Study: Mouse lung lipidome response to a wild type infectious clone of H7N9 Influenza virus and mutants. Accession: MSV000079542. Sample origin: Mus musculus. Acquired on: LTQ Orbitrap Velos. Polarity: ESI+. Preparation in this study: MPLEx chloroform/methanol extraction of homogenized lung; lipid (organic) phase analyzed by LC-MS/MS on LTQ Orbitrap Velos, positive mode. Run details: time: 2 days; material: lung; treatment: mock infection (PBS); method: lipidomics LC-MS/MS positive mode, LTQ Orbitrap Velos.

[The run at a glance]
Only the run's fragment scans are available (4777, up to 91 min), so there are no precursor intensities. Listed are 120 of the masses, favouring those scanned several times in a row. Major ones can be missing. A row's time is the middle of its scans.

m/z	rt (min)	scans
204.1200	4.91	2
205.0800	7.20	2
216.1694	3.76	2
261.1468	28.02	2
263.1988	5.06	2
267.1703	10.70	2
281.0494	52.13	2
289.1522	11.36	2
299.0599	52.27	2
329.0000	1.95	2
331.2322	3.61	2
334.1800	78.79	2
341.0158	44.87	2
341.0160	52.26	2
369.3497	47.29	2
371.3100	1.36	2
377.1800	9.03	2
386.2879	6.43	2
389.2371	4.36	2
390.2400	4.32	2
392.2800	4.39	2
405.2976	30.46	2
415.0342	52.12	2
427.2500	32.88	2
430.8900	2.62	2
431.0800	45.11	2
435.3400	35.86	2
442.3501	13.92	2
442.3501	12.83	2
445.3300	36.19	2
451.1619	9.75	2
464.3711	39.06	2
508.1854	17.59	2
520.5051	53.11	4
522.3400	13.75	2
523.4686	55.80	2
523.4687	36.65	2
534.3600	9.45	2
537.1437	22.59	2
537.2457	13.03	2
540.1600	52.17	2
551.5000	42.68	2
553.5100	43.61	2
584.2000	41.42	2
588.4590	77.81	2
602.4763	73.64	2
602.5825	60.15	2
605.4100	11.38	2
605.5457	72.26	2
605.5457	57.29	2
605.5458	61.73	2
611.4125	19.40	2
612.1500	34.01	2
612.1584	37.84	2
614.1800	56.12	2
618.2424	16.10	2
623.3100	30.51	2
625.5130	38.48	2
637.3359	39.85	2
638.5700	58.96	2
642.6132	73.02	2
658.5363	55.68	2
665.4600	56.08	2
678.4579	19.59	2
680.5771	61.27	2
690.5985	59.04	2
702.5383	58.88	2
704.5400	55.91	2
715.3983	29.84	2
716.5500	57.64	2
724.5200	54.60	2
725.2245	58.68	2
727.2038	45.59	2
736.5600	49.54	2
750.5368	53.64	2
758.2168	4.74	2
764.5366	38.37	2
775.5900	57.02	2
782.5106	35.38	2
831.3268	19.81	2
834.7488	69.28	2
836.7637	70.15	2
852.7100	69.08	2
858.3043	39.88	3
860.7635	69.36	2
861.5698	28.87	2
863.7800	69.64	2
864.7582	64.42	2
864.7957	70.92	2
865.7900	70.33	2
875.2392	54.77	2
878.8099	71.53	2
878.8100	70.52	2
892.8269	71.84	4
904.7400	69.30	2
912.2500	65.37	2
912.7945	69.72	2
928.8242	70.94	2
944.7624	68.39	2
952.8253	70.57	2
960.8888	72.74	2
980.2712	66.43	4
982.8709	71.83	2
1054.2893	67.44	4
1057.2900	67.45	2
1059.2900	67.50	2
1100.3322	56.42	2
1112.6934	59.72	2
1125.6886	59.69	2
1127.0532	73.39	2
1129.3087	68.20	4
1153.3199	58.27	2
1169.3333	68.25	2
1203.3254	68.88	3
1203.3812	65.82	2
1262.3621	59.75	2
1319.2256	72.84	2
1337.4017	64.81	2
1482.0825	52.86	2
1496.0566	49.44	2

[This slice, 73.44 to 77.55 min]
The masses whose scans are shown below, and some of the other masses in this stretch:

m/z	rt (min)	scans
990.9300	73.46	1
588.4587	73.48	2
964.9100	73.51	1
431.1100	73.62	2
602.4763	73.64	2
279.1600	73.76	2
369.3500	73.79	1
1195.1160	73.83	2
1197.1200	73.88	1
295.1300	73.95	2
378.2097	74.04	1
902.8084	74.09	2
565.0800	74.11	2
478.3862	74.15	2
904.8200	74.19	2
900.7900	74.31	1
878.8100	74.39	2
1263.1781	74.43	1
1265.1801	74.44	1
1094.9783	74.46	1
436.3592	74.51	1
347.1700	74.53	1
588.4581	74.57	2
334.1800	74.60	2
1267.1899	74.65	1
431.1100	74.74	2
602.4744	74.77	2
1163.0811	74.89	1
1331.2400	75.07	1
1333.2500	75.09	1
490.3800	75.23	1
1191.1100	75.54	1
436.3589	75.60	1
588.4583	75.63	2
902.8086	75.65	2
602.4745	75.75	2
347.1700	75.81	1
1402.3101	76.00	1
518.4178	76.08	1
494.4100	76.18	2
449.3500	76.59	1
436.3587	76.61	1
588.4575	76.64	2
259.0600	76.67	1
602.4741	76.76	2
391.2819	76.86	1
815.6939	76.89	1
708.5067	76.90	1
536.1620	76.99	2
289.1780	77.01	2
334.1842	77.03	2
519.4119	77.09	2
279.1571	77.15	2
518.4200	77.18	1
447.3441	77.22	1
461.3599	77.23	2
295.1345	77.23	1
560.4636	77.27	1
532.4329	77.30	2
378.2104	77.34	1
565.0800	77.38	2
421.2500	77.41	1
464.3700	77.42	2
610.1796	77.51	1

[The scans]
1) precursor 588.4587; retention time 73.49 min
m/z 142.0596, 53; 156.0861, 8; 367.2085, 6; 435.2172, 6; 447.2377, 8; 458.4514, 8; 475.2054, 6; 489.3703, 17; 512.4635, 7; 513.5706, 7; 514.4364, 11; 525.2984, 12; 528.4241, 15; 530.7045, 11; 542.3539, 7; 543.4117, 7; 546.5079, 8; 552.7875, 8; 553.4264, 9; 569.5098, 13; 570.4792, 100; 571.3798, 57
Ion formula probably C36H62NO5+. A better scan would help confirm this.

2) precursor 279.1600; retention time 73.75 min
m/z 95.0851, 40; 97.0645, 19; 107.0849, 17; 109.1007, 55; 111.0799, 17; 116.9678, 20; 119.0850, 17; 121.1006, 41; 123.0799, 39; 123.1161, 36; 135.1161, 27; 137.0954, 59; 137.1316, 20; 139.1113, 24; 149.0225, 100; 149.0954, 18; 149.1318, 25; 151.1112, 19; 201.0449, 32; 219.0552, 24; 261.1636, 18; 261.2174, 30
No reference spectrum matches. Ranked ion formulas (unconfirmed): C13H27O4S+ 0.44. By mass alone: 151.1112 C10H15O+, 149.1318 C11H17+, 149.0954 C10H13O+, 139.1113 C9H15O+, 137.1316 C10H17+, 137.0954 C9H13O+, 135.1161 C10H15+, 123.1161 C9H15+, 123.0799 C8H11O+, 121.1006 C9H13+, 119.0850 C9H11+, 111.0799 C7H11O+, 109.1007 C8H13+, 107.0849 C8H11+, 97.0645 C6H9O+, 95.0851 C7H11+.

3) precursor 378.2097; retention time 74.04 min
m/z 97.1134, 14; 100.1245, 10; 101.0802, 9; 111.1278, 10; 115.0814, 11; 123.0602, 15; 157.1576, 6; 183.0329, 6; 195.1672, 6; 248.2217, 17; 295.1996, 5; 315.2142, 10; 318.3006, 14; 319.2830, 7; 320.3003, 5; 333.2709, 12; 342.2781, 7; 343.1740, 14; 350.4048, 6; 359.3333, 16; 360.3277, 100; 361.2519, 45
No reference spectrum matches. No confident formula. Losses from the precursor: H2O + NH3 to 343.1740. By mass alone: 157.1576 C10H21O+.

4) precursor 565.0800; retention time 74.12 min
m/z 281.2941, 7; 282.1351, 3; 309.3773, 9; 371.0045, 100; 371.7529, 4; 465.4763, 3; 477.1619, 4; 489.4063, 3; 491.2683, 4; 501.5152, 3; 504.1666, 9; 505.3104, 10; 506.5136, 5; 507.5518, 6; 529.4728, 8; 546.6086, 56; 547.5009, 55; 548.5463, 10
Ion formula probably C16H27N2O16P2+. A better scan would help confirm this.

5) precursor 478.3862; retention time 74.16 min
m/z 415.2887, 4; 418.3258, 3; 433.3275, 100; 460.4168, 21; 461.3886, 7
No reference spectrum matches. Ranked ion formulas (unconfirmed): C29H52NO4+ 0.40.

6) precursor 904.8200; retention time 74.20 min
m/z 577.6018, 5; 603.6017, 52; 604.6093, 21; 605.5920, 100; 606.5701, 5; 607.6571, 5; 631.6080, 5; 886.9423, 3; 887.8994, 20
Ion formula probably C57H108NO6+. The selected precursor is its M+2 isotope peak.

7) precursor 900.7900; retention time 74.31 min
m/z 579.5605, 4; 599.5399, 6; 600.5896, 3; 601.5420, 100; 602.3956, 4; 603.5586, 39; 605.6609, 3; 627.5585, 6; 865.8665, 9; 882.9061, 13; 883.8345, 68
Ion formula probably C55H107NNaO6+. Another ion of the same compound would help confirm this.

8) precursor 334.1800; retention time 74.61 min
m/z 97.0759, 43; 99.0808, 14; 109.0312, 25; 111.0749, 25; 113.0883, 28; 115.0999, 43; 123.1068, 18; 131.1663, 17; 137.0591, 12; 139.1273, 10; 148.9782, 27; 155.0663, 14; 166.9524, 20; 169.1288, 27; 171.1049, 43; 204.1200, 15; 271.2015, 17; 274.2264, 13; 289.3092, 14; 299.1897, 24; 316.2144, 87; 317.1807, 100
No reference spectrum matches. No confident formula. By mass alone: 137.0591 C8H9O2+, 97.0759 C5H9N2+.

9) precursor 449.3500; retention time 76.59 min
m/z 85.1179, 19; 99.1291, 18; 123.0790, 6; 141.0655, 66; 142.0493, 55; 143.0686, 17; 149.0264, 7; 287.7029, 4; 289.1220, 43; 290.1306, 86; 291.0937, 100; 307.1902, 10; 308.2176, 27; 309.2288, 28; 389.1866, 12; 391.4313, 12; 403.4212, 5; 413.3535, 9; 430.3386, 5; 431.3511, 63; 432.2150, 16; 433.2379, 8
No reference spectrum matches. No confident formula. By mass alone: 142.0493 C6H8NO3+, 141.0655 C6H9N2O2+.

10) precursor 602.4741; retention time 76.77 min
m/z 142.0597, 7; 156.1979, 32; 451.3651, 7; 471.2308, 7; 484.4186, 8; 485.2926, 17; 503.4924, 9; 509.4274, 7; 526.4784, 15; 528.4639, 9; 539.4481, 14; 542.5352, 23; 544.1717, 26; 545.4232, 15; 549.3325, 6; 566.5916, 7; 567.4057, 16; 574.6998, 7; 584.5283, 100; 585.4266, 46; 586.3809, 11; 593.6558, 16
Ion formula probably C37H64NO5+. A better scan would help confirm this. Much of the strong signal is not assigned to this ion.

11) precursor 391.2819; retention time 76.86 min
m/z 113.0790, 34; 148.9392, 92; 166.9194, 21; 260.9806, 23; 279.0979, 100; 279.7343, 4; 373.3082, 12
Ion formula probably C24H39O4+. A better scan would help confirm this. Much of the strong signal is not assigned to this ion.

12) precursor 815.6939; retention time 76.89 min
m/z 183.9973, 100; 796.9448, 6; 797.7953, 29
Ion formula probably C47H96N2O6P+. Much of the strong signal is not assigned to this ion.

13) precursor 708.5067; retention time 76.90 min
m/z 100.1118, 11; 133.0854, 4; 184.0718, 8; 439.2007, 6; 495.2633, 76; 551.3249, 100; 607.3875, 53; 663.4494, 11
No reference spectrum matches. Ranked ion formulas (unconfirmed): C44H71NO4P+ 0.12. Losses from the precursor: C2H7N to 663.4494. By mass alone: 100.1118 C6H14N+.

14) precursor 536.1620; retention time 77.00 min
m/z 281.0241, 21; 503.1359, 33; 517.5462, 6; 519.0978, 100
Reads as siloxane background ion. A better scan would help confirm this.

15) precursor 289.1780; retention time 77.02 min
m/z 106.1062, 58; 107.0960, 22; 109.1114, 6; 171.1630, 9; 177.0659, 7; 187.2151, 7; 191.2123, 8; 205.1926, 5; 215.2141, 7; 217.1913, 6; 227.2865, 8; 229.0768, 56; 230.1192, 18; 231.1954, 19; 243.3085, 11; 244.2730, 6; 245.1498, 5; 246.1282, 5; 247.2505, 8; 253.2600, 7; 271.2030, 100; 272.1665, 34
Ion formula probably C18H25O3+. A better scan would help confirm this. Much of the strong signal is not assigned to this ion.

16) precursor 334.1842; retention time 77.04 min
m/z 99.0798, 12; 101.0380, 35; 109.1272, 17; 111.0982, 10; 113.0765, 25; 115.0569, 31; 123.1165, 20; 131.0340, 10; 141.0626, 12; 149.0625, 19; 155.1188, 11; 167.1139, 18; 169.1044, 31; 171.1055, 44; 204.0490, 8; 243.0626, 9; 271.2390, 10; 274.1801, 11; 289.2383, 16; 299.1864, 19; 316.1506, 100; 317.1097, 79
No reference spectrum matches. No confident formula. By mass alone: 123.1165 C9H15+, 101.0380 C8H5+, 99.0798 C6H11O+.

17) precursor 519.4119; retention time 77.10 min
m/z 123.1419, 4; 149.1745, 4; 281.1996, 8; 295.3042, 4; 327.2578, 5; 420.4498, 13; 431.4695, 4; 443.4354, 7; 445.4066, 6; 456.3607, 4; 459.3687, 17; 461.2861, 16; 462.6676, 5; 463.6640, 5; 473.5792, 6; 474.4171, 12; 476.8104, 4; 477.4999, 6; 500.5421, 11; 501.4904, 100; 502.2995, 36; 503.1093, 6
Ion formula probably C31H55N2O4+. A better scan would help confirm this. Much of the strong signal is not assigned to this ion.

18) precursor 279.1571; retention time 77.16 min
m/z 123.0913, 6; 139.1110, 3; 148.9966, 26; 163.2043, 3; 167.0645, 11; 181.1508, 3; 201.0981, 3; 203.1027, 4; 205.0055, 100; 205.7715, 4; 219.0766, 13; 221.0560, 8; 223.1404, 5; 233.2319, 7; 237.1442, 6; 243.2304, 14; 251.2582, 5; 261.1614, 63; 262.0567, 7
Ion formula C16H23O4+; adduct and structure open. A better scan would help confirm this. Much of the strong signal is not assigned to this ion.

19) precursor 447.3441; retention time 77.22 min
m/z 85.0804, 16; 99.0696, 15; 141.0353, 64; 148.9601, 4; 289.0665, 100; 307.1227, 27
Ion formula probably C28H47O4+. A better scan would help confirm this. Much of the strong signal is not assigned to this ion.

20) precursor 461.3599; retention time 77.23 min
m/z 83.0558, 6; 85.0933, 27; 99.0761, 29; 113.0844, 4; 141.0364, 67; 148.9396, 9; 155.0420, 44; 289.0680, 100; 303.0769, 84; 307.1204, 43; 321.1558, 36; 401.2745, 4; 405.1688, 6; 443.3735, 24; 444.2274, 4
Ion formula probably C29H49O4+. A better scan would help confirm this. Much of the strong signal is not assigned to this ion.

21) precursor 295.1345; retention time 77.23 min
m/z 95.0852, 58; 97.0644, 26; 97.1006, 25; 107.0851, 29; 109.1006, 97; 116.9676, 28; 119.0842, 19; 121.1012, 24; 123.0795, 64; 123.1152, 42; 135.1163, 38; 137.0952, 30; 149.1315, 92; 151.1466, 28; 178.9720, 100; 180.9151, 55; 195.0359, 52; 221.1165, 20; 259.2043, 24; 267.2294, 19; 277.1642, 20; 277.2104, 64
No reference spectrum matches. No confident formula. By mass alone: 149.1315 C11H17+, 137.0952 C9H13O+, 135.1163 C10H15+, 123.0795 C8H11O+, 109.1006 C8H13+, 107.0851 C8H11+, 97.1006 C7H13+, 97.0644 C6H9O+, 95.0852 C7H11+.

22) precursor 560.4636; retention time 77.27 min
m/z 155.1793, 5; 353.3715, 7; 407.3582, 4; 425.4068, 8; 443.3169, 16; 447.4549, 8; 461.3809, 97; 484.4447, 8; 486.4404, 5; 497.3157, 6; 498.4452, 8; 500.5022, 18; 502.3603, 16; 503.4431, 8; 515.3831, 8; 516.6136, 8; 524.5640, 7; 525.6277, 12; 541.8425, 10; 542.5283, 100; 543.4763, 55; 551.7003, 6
Ion formula probably C35H62NO4+. A better scan would help confirm this.

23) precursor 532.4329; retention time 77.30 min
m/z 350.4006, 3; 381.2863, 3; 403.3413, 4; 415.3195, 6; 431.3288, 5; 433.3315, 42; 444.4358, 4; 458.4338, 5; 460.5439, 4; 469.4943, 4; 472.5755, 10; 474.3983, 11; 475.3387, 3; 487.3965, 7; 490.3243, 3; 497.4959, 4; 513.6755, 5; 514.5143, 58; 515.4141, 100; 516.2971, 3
Ion formula probably C33H58NO4+.

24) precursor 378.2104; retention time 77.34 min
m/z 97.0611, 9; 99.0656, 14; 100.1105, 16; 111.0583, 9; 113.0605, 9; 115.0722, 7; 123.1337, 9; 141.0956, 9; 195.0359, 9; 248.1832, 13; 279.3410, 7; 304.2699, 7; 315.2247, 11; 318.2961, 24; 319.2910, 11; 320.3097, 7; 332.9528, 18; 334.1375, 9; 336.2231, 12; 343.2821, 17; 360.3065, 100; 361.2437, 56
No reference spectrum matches. No confident formula. By mass alone: 99.0656 C3H7N4+.

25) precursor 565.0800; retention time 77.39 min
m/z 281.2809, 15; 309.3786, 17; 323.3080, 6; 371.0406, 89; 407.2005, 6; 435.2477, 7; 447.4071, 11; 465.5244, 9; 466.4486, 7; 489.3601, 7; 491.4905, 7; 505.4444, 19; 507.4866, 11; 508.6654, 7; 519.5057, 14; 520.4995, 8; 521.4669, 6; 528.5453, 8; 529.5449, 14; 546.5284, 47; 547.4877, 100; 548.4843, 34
Ion formula probably C16H27N2O16P2+. A better scan would help confirm this.

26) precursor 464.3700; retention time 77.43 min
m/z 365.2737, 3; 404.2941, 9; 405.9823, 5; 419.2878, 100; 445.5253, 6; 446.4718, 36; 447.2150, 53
Ion formula probably C28H50NO4+. Much of the strong signal is not assigned to this ion.

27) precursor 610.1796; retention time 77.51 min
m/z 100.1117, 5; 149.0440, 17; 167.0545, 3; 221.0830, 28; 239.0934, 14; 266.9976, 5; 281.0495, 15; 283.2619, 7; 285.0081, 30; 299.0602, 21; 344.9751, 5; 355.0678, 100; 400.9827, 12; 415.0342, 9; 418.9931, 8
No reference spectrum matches. No confident formula. By mass alone: 149.0440 C5H9O5+, 100.1117 C6H14N+.

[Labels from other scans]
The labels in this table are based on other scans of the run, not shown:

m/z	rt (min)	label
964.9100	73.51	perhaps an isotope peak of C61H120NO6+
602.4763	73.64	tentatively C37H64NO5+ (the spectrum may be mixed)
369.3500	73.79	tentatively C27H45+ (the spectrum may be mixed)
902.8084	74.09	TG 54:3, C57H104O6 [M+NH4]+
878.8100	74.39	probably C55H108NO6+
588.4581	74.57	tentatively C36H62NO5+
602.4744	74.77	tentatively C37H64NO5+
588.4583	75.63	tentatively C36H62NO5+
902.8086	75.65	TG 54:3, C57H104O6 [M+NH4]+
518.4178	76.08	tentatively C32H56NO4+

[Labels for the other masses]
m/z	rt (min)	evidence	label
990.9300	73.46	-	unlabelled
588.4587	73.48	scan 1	tentatively C36H62NO5+
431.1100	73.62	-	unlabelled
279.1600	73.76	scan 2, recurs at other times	unlabelled (perhaps background, or a peak's tail)
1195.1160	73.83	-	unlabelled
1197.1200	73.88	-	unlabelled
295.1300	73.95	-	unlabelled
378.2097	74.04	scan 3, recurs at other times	unlabelled (perhaps background, or a peak's tail)
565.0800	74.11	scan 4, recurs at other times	tentatively C16H27N2O16P2+ (perhaps background, or a peak's tail)
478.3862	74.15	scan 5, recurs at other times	unlabelled (perhaps background, or a peak's tail)
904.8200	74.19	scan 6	perhaps an isotope peak of C57H108NO6+
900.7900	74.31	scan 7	tentatively C55H107NNaO6+
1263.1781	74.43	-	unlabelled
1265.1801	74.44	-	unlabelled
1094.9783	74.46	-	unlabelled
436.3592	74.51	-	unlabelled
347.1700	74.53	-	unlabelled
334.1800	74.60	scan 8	unlabelled
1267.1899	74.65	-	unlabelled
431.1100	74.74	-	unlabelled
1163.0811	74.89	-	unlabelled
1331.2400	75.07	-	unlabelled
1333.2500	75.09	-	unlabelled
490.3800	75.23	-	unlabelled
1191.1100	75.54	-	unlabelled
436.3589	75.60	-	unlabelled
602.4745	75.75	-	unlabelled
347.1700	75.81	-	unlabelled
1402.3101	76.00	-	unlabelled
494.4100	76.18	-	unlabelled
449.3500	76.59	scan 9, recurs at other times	unlabelled (perhaps background, or a peak's tail)
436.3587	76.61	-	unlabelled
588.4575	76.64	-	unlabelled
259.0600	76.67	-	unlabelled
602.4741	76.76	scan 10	tentatively C37H64NO5+ (the spectrum may be mixed)
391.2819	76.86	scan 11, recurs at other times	tentatively C24H39O4+ (the spectrum may be mixed) (perhaps background, or a peak's tail)
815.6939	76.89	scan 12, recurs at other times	tentatively C47H96N2O6P+ (the spectrum may be mixed) (perhaps background, or a peak's tail)
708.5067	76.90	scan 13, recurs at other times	unlabelled (perhaps background, or a peak's tail)
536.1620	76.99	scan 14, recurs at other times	probably a siloxane background ion (perhaps background, or a peak's tail)
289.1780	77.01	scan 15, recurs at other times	tentatively C18H25O3+ (the spectrum may be mixed) (perhaps background, or a peak's tail)
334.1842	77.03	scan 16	unlabelled
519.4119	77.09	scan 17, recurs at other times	tentatively C31H55N2O4+ (the spectrum may be mixed) (perhaps background, or a peak's tail)
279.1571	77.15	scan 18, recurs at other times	probably C16H23O4+ (the spectrum may be mixed) (perhaps background, or a peak's tail)
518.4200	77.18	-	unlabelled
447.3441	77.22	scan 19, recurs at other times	tentatively C28H47O4+ (the spectrum may be mixed) (perhaps background, or a peak's tail)
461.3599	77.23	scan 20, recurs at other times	tentatively C29H49O4+ (the spectrum may be mixed) (perhaps background, or a peak's tail)
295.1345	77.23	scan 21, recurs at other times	unlabelled (perhaps background, or a peak's tail)
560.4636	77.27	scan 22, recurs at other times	tentatively C35H62NO4+ (perhaps background, or a peak's tail)
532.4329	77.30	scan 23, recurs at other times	tentatively C33H58NO4+ (perhaps background, or a peak's tail)
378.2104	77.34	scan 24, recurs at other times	unlabelled (perhaps background, or a peak's tail)
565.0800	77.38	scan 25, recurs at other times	tentatively C16H27N2O16P2+ (perhaps background, or a peak's tail)
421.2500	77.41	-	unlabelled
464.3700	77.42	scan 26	tentatively C28H50NO4+ (the spectrum may be mixed)
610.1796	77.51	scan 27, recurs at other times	unlabelled (perhaps background, or a peak's tail)